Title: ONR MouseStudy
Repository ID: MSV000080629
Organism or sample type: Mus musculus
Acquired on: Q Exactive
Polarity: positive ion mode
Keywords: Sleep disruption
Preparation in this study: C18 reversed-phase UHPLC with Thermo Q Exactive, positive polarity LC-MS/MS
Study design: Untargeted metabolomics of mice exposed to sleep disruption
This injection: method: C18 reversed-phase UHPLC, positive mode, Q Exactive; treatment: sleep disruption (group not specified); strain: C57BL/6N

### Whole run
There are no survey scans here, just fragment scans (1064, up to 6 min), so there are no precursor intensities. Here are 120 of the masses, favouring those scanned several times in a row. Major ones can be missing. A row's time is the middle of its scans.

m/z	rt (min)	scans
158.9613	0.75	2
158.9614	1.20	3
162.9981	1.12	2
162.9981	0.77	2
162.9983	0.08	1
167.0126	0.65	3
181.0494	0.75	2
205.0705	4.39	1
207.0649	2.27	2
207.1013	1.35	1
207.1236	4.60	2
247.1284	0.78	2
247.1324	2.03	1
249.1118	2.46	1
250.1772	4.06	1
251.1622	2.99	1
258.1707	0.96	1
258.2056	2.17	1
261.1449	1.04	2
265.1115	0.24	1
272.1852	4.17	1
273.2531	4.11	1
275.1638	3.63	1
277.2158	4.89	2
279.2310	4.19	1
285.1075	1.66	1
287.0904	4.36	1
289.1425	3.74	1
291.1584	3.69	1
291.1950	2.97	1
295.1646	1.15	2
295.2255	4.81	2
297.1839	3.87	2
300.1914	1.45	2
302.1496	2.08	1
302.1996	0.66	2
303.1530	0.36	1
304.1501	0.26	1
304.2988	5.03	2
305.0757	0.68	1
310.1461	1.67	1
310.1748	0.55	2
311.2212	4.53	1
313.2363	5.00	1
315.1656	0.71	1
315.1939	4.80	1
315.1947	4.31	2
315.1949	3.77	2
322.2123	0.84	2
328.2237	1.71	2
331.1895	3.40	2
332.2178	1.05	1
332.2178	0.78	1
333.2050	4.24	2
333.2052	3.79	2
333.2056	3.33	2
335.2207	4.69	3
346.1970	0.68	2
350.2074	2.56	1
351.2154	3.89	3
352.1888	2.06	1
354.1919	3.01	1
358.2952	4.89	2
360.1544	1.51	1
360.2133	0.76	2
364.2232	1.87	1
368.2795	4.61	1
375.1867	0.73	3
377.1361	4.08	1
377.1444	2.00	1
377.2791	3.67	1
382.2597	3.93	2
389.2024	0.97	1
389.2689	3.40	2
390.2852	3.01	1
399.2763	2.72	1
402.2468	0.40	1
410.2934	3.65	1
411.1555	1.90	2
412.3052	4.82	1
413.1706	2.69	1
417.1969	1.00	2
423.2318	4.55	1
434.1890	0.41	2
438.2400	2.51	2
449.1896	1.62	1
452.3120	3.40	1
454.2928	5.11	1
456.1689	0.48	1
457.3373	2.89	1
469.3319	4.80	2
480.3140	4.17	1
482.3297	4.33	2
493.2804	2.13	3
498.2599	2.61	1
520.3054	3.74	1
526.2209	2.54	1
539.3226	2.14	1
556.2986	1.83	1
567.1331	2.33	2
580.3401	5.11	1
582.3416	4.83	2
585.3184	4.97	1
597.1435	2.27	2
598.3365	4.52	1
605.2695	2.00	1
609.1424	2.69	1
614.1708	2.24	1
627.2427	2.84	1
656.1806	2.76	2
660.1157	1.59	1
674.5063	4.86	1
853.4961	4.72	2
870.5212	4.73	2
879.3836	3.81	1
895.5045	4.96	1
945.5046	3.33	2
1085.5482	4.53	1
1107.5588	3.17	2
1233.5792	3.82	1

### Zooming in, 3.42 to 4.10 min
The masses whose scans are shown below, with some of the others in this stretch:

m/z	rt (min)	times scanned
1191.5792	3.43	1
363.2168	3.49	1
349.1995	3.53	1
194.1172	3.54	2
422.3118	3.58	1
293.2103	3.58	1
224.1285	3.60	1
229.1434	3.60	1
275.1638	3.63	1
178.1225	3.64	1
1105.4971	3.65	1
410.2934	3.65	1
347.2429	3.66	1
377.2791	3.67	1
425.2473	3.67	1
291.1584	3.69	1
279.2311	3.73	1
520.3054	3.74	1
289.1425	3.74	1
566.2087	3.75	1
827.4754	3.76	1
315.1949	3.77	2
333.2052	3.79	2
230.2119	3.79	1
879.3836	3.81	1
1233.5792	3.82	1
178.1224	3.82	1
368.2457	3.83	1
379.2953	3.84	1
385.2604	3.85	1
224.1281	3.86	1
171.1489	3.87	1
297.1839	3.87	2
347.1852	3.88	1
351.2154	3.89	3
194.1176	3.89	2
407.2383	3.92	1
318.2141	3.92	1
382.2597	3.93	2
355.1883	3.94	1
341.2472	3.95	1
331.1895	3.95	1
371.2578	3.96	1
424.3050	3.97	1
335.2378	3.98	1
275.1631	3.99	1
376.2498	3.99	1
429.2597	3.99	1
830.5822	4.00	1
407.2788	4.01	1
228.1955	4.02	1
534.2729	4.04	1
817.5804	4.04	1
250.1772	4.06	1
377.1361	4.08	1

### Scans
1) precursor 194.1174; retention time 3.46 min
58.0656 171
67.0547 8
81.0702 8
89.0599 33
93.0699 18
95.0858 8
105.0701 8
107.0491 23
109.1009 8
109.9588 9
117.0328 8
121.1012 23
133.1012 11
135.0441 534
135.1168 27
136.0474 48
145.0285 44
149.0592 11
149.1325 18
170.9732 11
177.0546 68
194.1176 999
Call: Composition C11H16NO2+; not identified further. (p = 1.00).
Possible structures for C11H16NO2 [M]+ (probability): (4-carboxyphenyl)methyl-trimethylazanium, C[N+](C)(C)Cc1ccc(C(=O)O)cc1 (15%); other (85%)
Annotated peaks: m/z 58.0656 C3H8N+; m/z 107.0491 C7H7O+ (C4H9NO lost); m/z 121.1012 C9H13+ (C2H3NO2 lost); m/z 135.0441 C8H7O2+ (C3H9N lost); m/z 135.1168 C10H15+ (CHNO2 lost); m/z 194.1176 C11H16NO2+ precursor

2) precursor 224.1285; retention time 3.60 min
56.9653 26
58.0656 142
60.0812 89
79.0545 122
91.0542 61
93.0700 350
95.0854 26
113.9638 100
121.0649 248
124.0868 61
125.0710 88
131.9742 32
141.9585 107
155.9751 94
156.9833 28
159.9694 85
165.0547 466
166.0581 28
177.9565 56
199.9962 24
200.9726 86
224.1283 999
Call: Composition C12H18NO3+; not identified further. (p = 1.00).
Annotated peaks: m/z 58.0656 C3H8N+; m/z 60.0812 C3H10N+; m/z 79.0545 C6H7+; m/z 91.0542 C7H7+; m/z 93.0700 C7H9+; m/z 95.0854 C7H11+; m/z 121.0649 C8H9O+; m/z 165.0547 C9H9O3+ (C3H9N lost); m/z 224.1283 C12H18NO3+ precursor

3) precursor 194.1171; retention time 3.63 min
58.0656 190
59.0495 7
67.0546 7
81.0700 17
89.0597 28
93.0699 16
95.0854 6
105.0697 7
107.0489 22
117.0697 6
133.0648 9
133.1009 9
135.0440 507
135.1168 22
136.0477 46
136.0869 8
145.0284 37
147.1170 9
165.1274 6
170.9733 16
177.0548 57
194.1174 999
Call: Composition C11H16NO2+; not identified further. (p = 1.00).
Possible structures for C11H16NO2 [M]+ (probability): (4-carboxyphenyl)methyl-trimethylazanium, C[N+](C)(C)Cc1ccc(C(=O)O)cc1 (15%); other (85%)
Annotated peaks: m/z 58.0656 C3H8N+; m/z 107.0489 C7H7O+ (C4H9NO lost); m/z 135.0440 C8H7O2+ (C3H9N lost); m/z 135.1168 C10H15+ (CHNO2 lost); m/z 194.1174 C11H16NO2+ precursor

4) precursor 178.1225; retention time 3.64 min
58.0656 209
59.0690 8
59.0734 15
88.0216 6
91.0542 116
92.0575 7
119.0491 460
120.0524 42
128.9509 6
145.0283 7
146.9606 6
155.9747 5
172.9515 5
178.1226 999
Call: Composition C11H16NO+; not identified further. (p = 1.00). Likely class: Benzene and substituted derivatives.
Possible structures for C11H16NO [M]+ (probability): (3-formylphenyl)methyl-trimethylazanium, C[N+](C)(C)Cc1cccc(C=O)c1 (34%); (2-formylphenyl)methyl-trimethylazanium, C[N+](C)(C)Cc1ccccc1C=O (27%); trimethyl(phenacyl)azanium, C[N+](C)(C)CC(=O)c1ccccc1 (16%); (4-formylphenyl)methyl-trimethylazanium, C[N+](C)(C)Cc1ccc(C=O)cc1 (4%); other (19%)
Annotated peaks: m/z 58.0656 C3H8N+; m/z 91.0542 C7H7+ (C4H9NO lost); m/z 119.0491 C8H7O+ (C3H9N lost); m/z 178.1226 C11H16NO+ precursor

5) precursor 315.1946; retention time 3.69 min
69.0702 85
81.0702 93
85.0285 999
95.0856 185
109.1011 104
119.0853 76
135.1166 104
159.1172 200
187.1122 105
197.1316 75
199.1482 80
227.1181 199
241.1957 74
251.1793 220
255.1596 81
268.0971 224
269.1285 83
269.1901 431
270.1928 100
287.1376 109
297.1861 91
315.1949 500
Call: C20H27O3+; most likely C20H26O3 as [M+H]+. No structure assigned. (p = 0.82).
Possible structures for C20H26O3 [M+H]+ (probability): CC(C)c1ccc2c(c1)C(=O)CC1C(C)(C(=O)O)CCCC21C (12%); 12-Oxograndiflorenic acid, C=C1CC23CCC4C(C)(C(=O)O)CCCC4(C)C2=CC(=O)C1C3 (12%); C=C1CC23CC1CCC2C1(C)CCCC2(C)C(=O)OC(C3=O)C21 (12%); CC(C)c1ccc2c(c1)C(=O)CC1C(C)(OC=O)CCCC21C (6%); other (58%)
Annotated peaks: m/z 69.0702 C5H9+; m/z 81.0702 C6H9+; m/z 85.0285 C4H5O2+; m/z 95.0856 C7H11+; m/z 109.1011 C8H13+; m/z 119.0853 C9H11+; m/z 135.1166 C10H15+; m/z 159.1172 C12H15+; m/z 187.1122 C13H15O+; m/z 197.1316 C15H17+; m/z 199.1482 C15H19+; m/z 241.1957 C18H25+ (C2H2O3 lost); m/z 251.1793 C19H23+ (CH2O2 + H2O lost); m/z 269.1901 C19H25O+ (CH2O2 lost); m/z 297.1861 C20H25O2+ (H2O lost); m/z 315.1949 C20H27O3+ precursor

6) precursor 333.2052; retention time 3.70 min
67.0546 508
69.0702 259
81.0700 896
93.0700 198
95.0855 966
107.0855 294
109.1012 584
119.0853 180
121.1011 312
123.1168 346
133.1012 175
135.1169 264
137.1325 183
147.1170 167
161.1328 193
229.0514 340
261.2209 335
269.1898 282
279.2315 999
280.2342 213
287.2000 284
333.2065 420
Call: C20H29O4+; most likely C20H28O4 as [M+H]+. No structure assigned. (p = 0.85).
Annotated peaks: m/z 67.0546 C5H7+; m/z 69.0702 C5H9+; m/z 81.0700 C6H9+; m/z 93.0700 C7H9+; m/z 95.0855 C7H11+; m/z 107.0855 C8H11+; m/z 109.1012 C8H13+; m/z 119.0853 C9H11+; m/z 121.1011 C9H13+; m/z 123.1168 C9H15+; m/z 133.1012 C10H13+; m/z 135.1169 C10H15+; m/z 137.1325 C10H17+; m/z 147.1170 C11H15+; m/z 161.1328 C12H17+; m/z 261.2209 C18H29O+ (C2O3 lost); m/z 269.1898 C19H25O+ (CH2O2 + H2O lost); m/z 287.2000 C19H27O2+ (CH2O2 lost); m/z 333.2065 C20H29O4+ precursor

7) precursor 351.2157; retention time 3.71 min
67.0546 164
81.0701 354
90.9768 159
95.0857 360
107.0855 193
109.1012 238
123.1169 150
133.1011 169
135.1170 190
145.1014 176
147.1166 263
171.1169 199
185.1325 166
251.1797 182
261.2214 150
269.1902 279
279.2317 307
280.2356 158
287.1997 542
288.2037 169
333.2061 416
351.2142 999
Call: C20H31O5+; most likely C20H30O5 as [M+H]+. No structure assigned. (p = 0.82).
Annotated peaks: m/z 67.0546 C5H7+; m/z 81.0701 C6H9+; m/z 95.0857 C7H11+; m/z 107.0855 C8H11+; m/z 109.1012 C8H13+; m/z 123.1169 C9H15+; m/z 133.1011 C10H13+; m/z 135.1170 C10H15+; m/z 145.1014 C11H13+; m/z 147.1166 C11H15+; m/z 171.1169 C13H15+; m/z 185.1325 C14H17+; m/z 251.1797 C19H23+; m/z 261.2214 C18H29O+ (C2H2O4 lost); m/z 269.1902 C19H25O+; m/z 279.2317 C18H31O2+ (C2O3 lost); m/z 287.1997 C19H27O2+ (CH2O2 + H2O lost); m/z 333.2061 C20H29O4+ (H2O lost); m/z 351.2142 C20H31O5+ precursor

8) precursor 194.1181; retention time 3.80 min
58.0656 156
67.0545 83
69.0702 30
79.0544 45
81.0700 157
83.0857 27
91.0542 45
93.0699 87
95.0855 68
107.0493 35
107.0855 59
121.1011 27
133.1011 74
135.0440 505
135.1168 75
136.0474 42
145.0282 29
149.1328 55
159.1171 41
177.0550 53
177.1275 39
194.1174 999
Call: Composition C11H16NO2+; not identified further. (p = 1.00).
Annotated peaks: m/z 58.0656 C3H8N+; m/z 67.0545 C5H7+; m/z 69.0702 C5H9+; m/z 79.0544 C6H7+; m/z 81.0700 C6H9+; m/z 83.0857 C6H11+; m/z 91.0542 C7H7+; m/z 93.0699 C7H9+; m/z 95.0855 C7H11+ (C4H5NO2 lost); m/z 107.0493 C7H7O+ (C4H9NO lost); m/z 107.0855 C8H11+ (C3H5NO2 lost); m/z 121.1011 C9H13+ (C2H3NO2 lost); m/z 133.1011 C10H13+ (CH3NO2 lost); m/z 135.0440 C8H7O2+ (C3H9N lost); m/z 135.1168 C10H15+ (CHNO2 lost); m/z 194.1174 C11H16NO2+ precursor

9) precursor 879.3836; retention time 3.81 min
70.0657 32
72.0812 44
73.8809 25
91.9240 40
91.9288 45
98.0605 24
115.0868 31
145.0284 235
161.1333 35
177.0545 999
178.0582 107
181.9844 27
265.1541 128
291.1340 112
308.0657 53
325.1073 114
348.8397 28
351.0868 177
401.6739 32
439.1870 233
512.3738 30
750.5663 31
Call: C48H55N4O12+; most likely C48H54N4O12 as [M+H]+. No structure assigned. (p = 0.87).
Annotated peaks: m/z 72.0812 C4H10N+; m/z 145.0284 C9H5O2+; m/z 177.0545 C10H9O3+; m/z 265.1541 C14H21N2O3+; m/z 291.1340 C15H19N2O4+; m/z 308.0657 C16H10N3O4+; m/z 439.1870 C24H27N2O6+

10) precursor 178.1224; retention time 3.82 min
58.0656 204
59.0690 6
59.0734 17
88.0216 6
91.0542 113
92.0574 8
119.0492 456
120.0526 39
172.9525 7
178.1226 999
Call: Composition C11H16NO+; not identified further. (p = 1.00).
Possible structures for C11H16NO [M]+ (probability): (3-formylphenyl)methyl-trimethylazanium, C[N+](C)(C)Cc1cccc(C=O)c1 (34%); (2-formylphenyl)methyl-trimethylazanium, C[N+](C)(C)Cc1ccccc1C=O (27%); trimethyl(phenacyl)azanium, C[N+](C)(C)CC(=O)c1ccccc1 (16%); (4-formylphenyl)methyl-trimethylazanium, C[N+](C)(C)Cc1ccc(C=O)cc1 (4%); other (19%)
Annotated peaks: m/z 58.0656 C3H8N+; m/z 91.0542 C7H7+ (C4H9NO lost); m/z 119.0492 C8H7O+ (C3H9N lost); m/z 178.1226 C11H16NO+ precursor

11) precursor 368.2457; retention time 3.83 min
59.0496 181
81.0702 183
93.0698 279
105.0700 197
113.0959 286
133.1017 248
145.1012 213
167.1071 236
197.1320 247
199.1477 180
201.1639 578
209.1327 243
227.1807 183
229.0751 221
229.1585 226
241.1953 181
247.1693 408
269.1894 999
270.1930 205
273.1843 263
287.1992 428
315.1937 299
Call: Ion formula probably C20H34NO5+. A better scan would help confirm this. (p = 0.67).
Annotated peaks: m/z 59.0496 C3H7O+; m/z 81.0702 C6H9+; m/z 93.0698 C7H9+; m/z 105.0700 C8H9+; m/z 113.0959 C7H13O+; m/z 133.1017 C10H13+; m/z 145.1012 C11H13+; m/z 167.1071 C10H15O2+; m/z 197.1320 C15H17+; m/z 199.1477 C15H19+; m/z 201.1639 C15H21+; m/z 227.1807 C17H23+; m/z 241.1953 C18H25+; m/z 247.1693 C16H23O2+; m/z 269.1894 C19H25O+; m/z 273.1843 C18H25O2+; m/z 287.1992 C19H27O2+; m/z 315.1937 C20H27O3+ (2 H2O + NH3 lost)

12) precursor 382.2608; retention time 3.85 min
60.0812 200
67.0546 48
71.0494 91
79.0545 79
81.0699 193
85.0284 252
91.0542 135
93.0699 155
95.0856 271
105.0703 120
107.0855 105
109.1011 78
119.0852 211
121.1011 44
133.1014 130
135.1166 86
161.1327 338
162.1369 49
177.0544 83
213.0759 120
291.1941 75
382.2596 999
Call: Composition C21H36NO5+; not identified further. A better scan would help confirm this. (p = 0.91).
Annotated peaks: m/z 60.0812 C3H10N+; m/z 67.0546 C5H7+; m/z 71.0494 C4H7O+; m/z 79.0545 C6H7+; m/z 81.0699 C6H9+; m/z 85.0284 C4H5O2+; m/z 91.0542 C7H7+; m/z 93.0699 C7H9+; m/z 95.0856 C7H11+; m/z 105.0703 C8H9+; m/z 107.0855 C8H11+; m/z 109.1011 C8H13+; m/z 119.0852 C9H11+; m/z 121.1011 C9H13+; m/z 133.1014 C10H13+; m/z 135.1166 C10H15+; m/z 161.1327 C12H17+; m/z 177.0544 C10H9O3+; m/z 213.0759 C10H13O5+; m/z 291.1941 C18H27O3+ (C3H9NO2 lost); m/z 382.2596 C21H36NO5+ precursor

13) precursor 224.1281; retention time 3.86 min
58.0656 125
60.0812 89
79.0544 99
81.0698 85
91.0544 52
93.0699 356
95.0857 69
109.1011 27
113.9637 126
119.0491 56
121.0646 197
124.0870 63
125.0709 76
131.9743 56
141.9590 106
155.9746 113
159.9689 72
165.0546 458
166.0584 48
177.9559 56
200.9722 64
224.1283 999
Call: Composition C12H18NO3+; not identified further. (p = 1.00).
Annotated peaks: m/z 58.0656 C3H8N+; m/z 60.0812 C3H10N+; m/z 79.0544 C6H7+; m/z 81.0698 C6H9+; m/z 91.0544 C7H7+; m/z 93.0699 C7H9+; m/z 95.0857 C7H11+; m/z 109.1011 C8H13+; m/z 119.0491 C8H7O+; m/z 121.0646 C8H9O+; m/z 165.0546 C9H9O3+ (C3H9N lost); m/z 224.1283 C12H18NO3+ precursor

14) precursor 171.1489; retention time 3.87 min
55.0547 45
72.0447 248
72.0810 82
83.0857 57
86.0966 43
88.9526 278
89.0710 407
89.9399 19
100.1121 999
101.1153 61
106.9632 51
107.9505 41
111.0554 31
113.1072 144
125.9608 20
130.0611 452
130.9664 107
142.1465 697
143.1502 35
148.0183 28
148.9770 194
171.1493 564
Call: C9H19N2O+; most likely C9H18N2O as [M+H]+. No structure assigned. (p = 0.80).
Possible structures for C9H18N2O [M+H]+ (probability): 2-amino-N-cyclohexylpropanamide, CC(N)C(=O)NC1CCCCC1 (25%); 1-Cyclohexyl-3-ethylurea, CCNC(=O)NC1CCCCC1 (12%); other (63%)
Annotated peaks: m/z 55.0547 C4H7+; m/z 72.0447 C3H6NO+ (C6H13N lost); m/z 72.0810 C4H10N+ (C5H9NO lost); m/z 83.0857 C6H11+ (C3H8N2O lost); m/z 86.0966 C5H12N+ (C4H7NO lost); m/z 89.0710 C3H9N2O+ (C6H10 lost); m/z 100.1121 C6H14N+ (C3H5NO lost); m/z 113.1072 C6H13N2+ (C3H6O lost); m/z 171.1493 C9H19N2O+ precursor

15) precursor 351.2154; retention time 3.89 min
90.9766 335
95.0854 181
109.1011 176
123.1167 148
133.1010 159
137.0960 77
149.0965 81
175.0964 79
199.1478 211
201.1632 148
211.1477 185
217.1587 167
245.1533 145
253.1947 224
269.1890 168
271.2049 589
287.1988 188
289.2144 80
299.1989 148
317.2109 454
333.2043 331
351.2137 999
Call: C20H31O5+; most likely C20H30O5 as [M+H]+. No structure assigned. (p = 0.82).
Possible structures for C20H30O5 [M+H]+ (probability): CC(C)C1(OO)C=C2C(=O)CC3C(C)(C(=O)O)CCCC3(C)C2CC1 (24%); CC(C)C12CCC3(OO1)C(=CCC1C(C)(C(=O)O)CCCC13C)C2O (6%); CC1(C(=O)O)CCCC2(C)C1CCC1=CC3(C(C)(C)O)CCC12OO3 (3%); CC(C)C12C=C3C(O)CC4C(C)(C(=O)O)CCCC4(C)C3(CC1)OO2 (3%); other (64%)
Annotated peaks: m/z 95.0854 C7H11+; m/z 109.1011 C8H13+; m/z 123.1167 C9H15+; m/z 133.1010 C10H13+; m/z 137.0960 C9H13O+; m/z 149.0965 C10H13O+; m/z 175.0964 C8H15O4+; m/z 199.1478 C15H19+; m/z 201.1632 C15H21+; m/z 217.1587 C15H21O+; m/z 245.1533 C16H21O2+; m/z 253.1947 C19H25+; m/z 269.1890 C19H25O+; m/z 271.2049 C19H27O+ (CH4O4 lost); m/z 287.1988 C19H27O2+ (CH2O2 + H2O lost); m/z 289.2144 C19H29O2+ (CH2O3 lost); m/z 333.2043 C20H29O4+ (H2O lost); m/z 351.2137 C20H31O5+ precursor

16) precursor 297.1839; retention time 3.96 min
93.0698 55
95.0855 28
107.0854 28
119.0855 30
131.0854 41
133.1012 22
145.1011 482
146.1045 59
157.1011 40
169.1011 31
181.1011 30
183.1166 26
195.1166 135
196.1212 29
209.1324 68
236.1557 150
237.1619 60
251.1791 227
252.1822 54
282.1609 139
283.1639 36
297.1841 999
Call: Composition C20H25O2+; not identified further. (p = 1.00). Likely class: Prenol lipids.
Annotated peaks: m/z 93.0698 C7H9+; m/z 95.0855 C7H11+; m/z 107.0854 C8H11+; m/z 119.0855 C9H11+; m/z 131.0854 C10H11+; m/z 133.1012 C10H13+; m/z 145.1011 C11H13+; m/z 157.1011 C12H13+; m/z 169.1011 C13H13+; m/z 181.1011 C14H13+; m/z 183.1166 C14H15+; m/z 195.1166 C15H15+; m/z 209.1324 C16H17+ (C4H8O2 lost); m/z 236.1557 C18H20+•; m/z 251.1791 C19H23+ (CH2O2 lost); m/z 282.1609 C19H22O2+•; m/z 297.1841 C20H25O2+ precursor

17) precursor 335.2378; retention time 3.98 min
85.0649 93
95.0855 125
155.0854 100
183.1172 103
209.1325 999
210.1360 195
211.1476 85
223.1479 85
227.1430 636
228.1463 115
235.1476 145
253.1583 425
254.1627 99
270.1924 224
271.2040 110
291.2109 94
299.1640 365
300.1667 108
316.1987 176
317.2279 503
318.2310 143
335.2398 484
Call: Ion formula probably C24H31O+. May be an in-source fragment. (p = 0.85).
Annotated peaks: m/z 85.0649 C5H9O+; m/z 95.0855 C7H11+; m/z 155.0854 C12H11+; m/z 183.1172 C14H15+; m/z 209.1325 C16H17+; m/z 211.1476 C16H19+; m/z 223.1479 C17H19+; m/z 227.1430 C16H19O+; m/z 235.1476 C18H19+; m/z 253.1583 C18H21O+ (C6H10 lost); m/z 271.2040 C19H27O+ (C5H4 lost); m/z 291.2109 C22H27+ (C2H4O lost); m/z 317.2279 C24H29+ (H2O lost); m/z 335.2398 C24H31O+ precursor

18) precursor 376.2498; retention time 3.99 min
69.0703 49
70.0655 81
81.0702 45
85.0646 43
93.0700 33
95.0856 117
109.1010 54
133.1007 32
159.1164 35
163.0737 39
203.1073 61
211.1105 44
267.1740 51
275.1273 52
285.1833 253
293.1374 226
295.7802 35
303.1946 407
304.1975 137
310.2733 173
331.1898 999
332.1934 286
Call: C22H34NO4+; most likely C22H30O4 as [M+NH4]+. No structure assigned. A better scan would help confirm this. (p = 0.72).
Annotated peaks: m/z 69.0703 C5H9+; m/z 81.0702 C6H9+; m/z 85.0646 C5H9O+; m/z 95.0856 C7H11+; m/z 109.1010 C8H13+; m/z 203.1073 C13H15O2+; m/z 267.1740 C19H23O+; m/z 275.1273 C16H19O4+; m/z 285.1833 C19H25O2+ (C3H9NO2 lost); m/z 303.1946 C19H27O3+ (C3H7NO lost); m/z 331.1898 C20H27O4+ (C2H7N lost)

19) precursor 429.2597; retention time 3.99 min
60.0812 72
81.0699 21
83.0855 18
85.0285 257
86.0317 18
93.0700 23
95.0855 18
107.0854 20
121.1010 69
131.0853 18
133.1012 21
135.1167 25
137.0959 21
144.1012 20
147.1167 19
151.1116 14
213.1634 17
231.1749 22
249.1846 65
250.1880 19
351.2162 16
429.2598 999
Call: C24H38NaO5+; most likely C24H38O5 as [M+Na]+. No structure assigned. A better scan would help confirm this. (p = 0.89).
Possible structures for C24H38O5 [M+Na]+ (probability): 3-Dehydrocholic acid, CC(CCC(=O)O)C1CCC2C3C(O)CC4CC(=O)CCC4(C)C3CC(O)C12C (21%); 3alpha,6beta,7beta-Trihydroxy-5beta-chol-22-en-24-oic Acid, CC(C=CC(=O)O)C1CCC2C3C(O)C(O)C4CC(O)CCC4(C)C3CCC12C (5%); other (74%)
Annotated peaks: m/z 81.0699 C6H9+; m/z 83.0855 C6H11+; m/z 85.0285 C4H5O2+; m/z 93.0700 C7H9+; m/z 95.0855 C7H11+; m/z 107.0854 C8H11+; m/z 121.1010 C9H13+; m/z 131.0853 C10H11+; m/z 133.1012 C10H13+; m/z 135.1167 C10H15+; m/z 137.0959 C9H13O+; m/z 147.1167 C11H15+; m/z 151.1116 C10H15O+; m/z 213.1634 C16H21+; m/z 231.1749 C16H23O+; m/z 249.1846 C16H25O2+; m/z 429.2598 C24H38NaO5+ precursor

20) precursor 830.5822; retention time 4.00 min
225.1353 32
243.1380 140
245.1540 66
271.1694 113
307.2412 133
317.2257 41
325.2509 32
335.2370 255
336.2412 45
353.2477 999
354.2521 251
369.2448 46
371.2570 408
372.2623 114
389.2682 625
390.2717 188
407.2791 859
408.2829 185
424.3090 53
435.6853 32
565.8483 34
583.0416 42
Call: Tentatively 7-Ketodeoxycholic acid, CC(CCC(=O)O)C1CCC2C3C(=O)CC4CC(O)CCC4(C)C3CC(O)C12C or a related isomer (C24H38O5, [2M+NH4]+). Another ion of the same compound would help confirm this. (p = 0.69).
Annotated peaks: m/z 243.1380 C16H19O2+; m/z 245.1540 C16H21O2+; m/z 271.1694 C18H23O2+; m/z 307.2412 C23H31+; m/z 317.2257 C24H29+; m/z 335.2370 C24H31O+; m/z 353.2477 C24H33O2+; m/z 371.2570 C24H35O3+; m/z 389.2682 C24H37O4+; m/z 407.2791 C24H39O5+

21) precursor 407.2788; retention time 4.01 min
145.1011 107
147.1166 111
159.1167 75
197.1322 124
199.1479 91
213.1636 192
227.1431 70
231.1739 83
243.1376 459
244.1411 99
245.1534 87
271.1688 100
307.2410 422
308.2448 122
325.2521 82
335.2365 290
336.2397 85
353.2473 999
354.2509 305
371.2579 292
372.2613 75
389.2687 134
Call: Appears at about the same time as scan 20, and together they fit one molecule, C24H38O5, as [2M+NH4]+ there and [M+H]+ here. Going by this scan only: [M+H]+, C24H38O5, CC(CCC(=O)O)C1CCC2C3C(O)CC4CC(O)CCC4(C)C3CC(=O)C12C, 3-alpha-7-beta-12-keto [level 2] Stereochemistry is not determined. Belongs to Lipids and lipid-like molecules / Steroids and steroid derivatives.
Annotated peaks: m/z 145.1011 C11H13+; m/z 147.1166 C11H15+; m/z 159.1167 C12H15+; m/z 197.1322 C15H17+; m/z 199.1479 C15H19+; m/z 213.1636 C16H21+; m/z 231.1739 C16H23O+; m/z 245.1534 C16H21O2+; m/z 307.2410 C23H31+; m/z 325.2521 C23H33O+; m/z 335.2365 C24H31O+; m/z 353.2473 C24H33O2+ (3 H2O lost); m/z 371.2579 C24H35O3+ (2 H2O lost); m/z 389.2687 C24H37O4+ (H2O lost)

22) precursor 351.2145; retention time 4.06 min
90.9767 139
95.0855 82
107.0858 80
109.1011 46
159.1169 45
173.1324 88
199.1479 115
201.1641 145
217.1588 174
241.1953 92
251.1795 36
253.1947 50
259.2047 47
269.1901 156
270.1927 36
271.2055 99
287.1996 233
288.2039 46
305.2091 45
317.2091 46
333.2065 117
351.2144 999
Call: C20H31O5+; most likely C20H30O5 as [M+H]+. No structure assigned. A better scan would help confirm this. (p = 0.72).
Annotated peaks: m/z 95.0855 C7H11+; m/z 107.0858 C8H11+; m/z 109.1011 C8H13+; m/z 159.1169 C12H15+; m/z 173.1324 C13H17+; m/z 199.1479 C15H19+; m/z 201.1641 C15H21+; m/z 217.1588 C15H21O+; m/z 241.1953 C18H25+; m/z 251.1795 C19H23+; m/z 253.1947 C19H25+; m/z 259.2047 C18H27O+ (C2H4O4 lost); m/z 269.1901 C19H25O+; m/z 271.2055 C19H27O+ (CH4O4 lost); m/z 287.1996 C19H27O2+ (CH2O2 + H2O lost); m/z 305.2091 C19H29O3+ (CH2O2 lost); m/z 333.2065 C20H29O4+ (H2O lost); m/z 351.2144 C20H31O5+ precursor

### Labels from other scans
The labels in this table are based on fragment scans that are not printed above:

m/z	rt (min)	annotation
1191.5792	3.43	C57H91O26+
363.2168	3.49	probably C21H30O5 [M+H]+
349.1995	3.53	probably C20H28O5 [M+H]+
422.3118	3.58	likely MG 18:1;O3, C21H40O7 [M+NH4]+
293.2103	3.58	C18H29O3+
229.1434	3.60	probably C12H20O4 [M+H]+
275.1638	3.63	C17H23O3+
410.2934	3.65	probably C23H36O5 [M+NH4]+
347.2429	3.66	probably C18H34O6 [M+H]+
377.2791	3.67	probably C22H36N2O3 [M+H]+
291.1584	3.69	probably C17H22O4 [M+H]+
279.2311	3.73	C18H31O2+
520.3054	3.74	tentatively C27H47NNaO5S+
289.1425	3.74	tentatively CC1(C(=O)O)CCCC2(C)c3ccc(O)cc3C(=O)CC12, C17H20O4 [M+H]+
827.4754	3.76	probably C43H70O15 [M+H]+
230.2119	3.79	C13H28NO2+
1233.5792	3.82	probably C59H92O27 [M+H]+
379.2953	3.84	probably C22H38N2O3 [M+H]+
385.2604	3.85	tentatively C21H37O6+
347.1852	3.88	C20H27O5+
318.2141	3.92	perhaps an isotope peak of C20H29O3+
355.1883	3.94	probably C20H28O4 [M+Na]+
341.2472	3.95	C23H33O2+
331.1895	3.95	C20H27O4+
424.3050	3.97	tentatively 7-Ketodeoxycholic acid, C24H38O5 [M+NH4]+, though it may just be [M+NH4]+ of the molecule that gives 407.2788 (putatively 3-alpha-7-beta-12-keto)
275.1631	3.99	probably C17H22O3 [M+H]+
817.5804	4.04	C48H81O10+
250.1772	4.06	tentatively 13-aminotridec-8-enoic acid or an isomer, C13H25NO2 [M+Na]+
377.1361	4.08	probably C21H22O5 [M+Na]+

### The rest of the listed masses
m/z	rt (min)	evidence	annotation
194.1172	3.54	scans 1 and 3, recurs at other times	C11H16NO2+ (perhaps background, or a peak's tail)
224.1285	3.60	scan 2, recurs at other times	C12H18NO3+ (perhaps background, or a peak's tail)
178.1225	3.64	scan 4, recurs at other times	C11H16NO+ (perhaps background, or a peak's tail)
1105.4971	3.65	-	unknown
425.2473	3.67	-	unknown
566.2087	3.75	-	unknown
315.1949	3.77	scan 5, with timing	probably [M+H-H2O]+ of the molecule that gives 333.2052 (C20H28O4)
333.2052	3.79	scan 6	probably C20H28O4 [M+H]+
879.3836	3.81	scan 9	probably C48H54N4O12 [M+H]+
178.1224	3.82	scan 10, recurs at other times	C11H16NO+ (perhaps background, or a peak's tail)
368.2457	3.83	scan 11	tentatively C20H34NO5+
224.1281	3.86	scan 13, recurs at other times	C12H18NO3+ (perhaps background, or a peak's tail)
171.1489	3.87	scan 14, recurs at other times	probably C9H18N2O [M+H]+ (perhaps background, or a peak's tail)
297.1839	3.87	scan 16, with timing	probably [M+H-2H2O]+ of the molecule that gives 355.1883 (C20H28O4)
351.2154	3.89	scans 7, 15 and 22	probably C20H30O5 [M+H]+
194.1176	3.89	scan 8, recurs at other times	C11H16NO2+ (perhaps background, or a peak's tail)
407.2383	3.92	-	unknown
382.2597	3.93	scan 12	probably C21H36NO5+
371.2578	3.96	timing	probably [M+H-2H2O]+ of the molecule that gives 407.2788 (putatively 3-alpha-7-beta-12-keto)
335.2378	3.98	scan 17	tentatively C24H31O+
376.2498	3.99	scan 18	probably C22H30O4 [M+NH4]+
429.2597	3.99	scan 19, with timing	probably [M+Na]+ of the molecule that gives 407.2788 (putatively 3-alpha-7-beta-12-keto)
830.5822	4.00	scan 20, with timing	tentatively 7-Ketodeoxycholic acid or an isomer, C24H38O5 [2M+NH4]+, though it may just be [2M+NH4]+ of the molecule that gives 407.2788 (putatively 3-alpha-7-beta-12-keto)
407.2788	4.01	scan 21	putatively 3-alpha-7-beta-12-keto, C24H38O5 [M+H]+
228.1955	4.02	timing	probably [M+H]+ of the molecule that gives 250.1772 (tentatively 13-aminotridec-8-enoic acid or an isomer)
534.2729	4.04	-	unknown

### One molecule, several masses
- At 3.79 min, 2 masses probably come from one molecule, C20H28O4: 333.2052 [M+H]+ and 315.1949 [M+H-H2O]+.
- At 3.94 min, 2 masses probably come from one molecule, C20H28O4: 355.1883 [M+Na]+ and 297.1839 [M+H-2H2O]+.
- At 4.01 min, 3 masses probably come from one molecule, putatively 3-alpha-7-beta-12-keto (C24H38O5): 407.2788 [M+H]+, 429.2597 [M+Na]+ and 371.2578 [M+H-2H2O]+.
- At 4.06 min, 2 masses probably come from one molecule, tentatively 13-aminotridec-8-enoic acid or an isomer (C13H25NO2): 250.1772 [M+Na]+ and 228.1955 [M+H]+.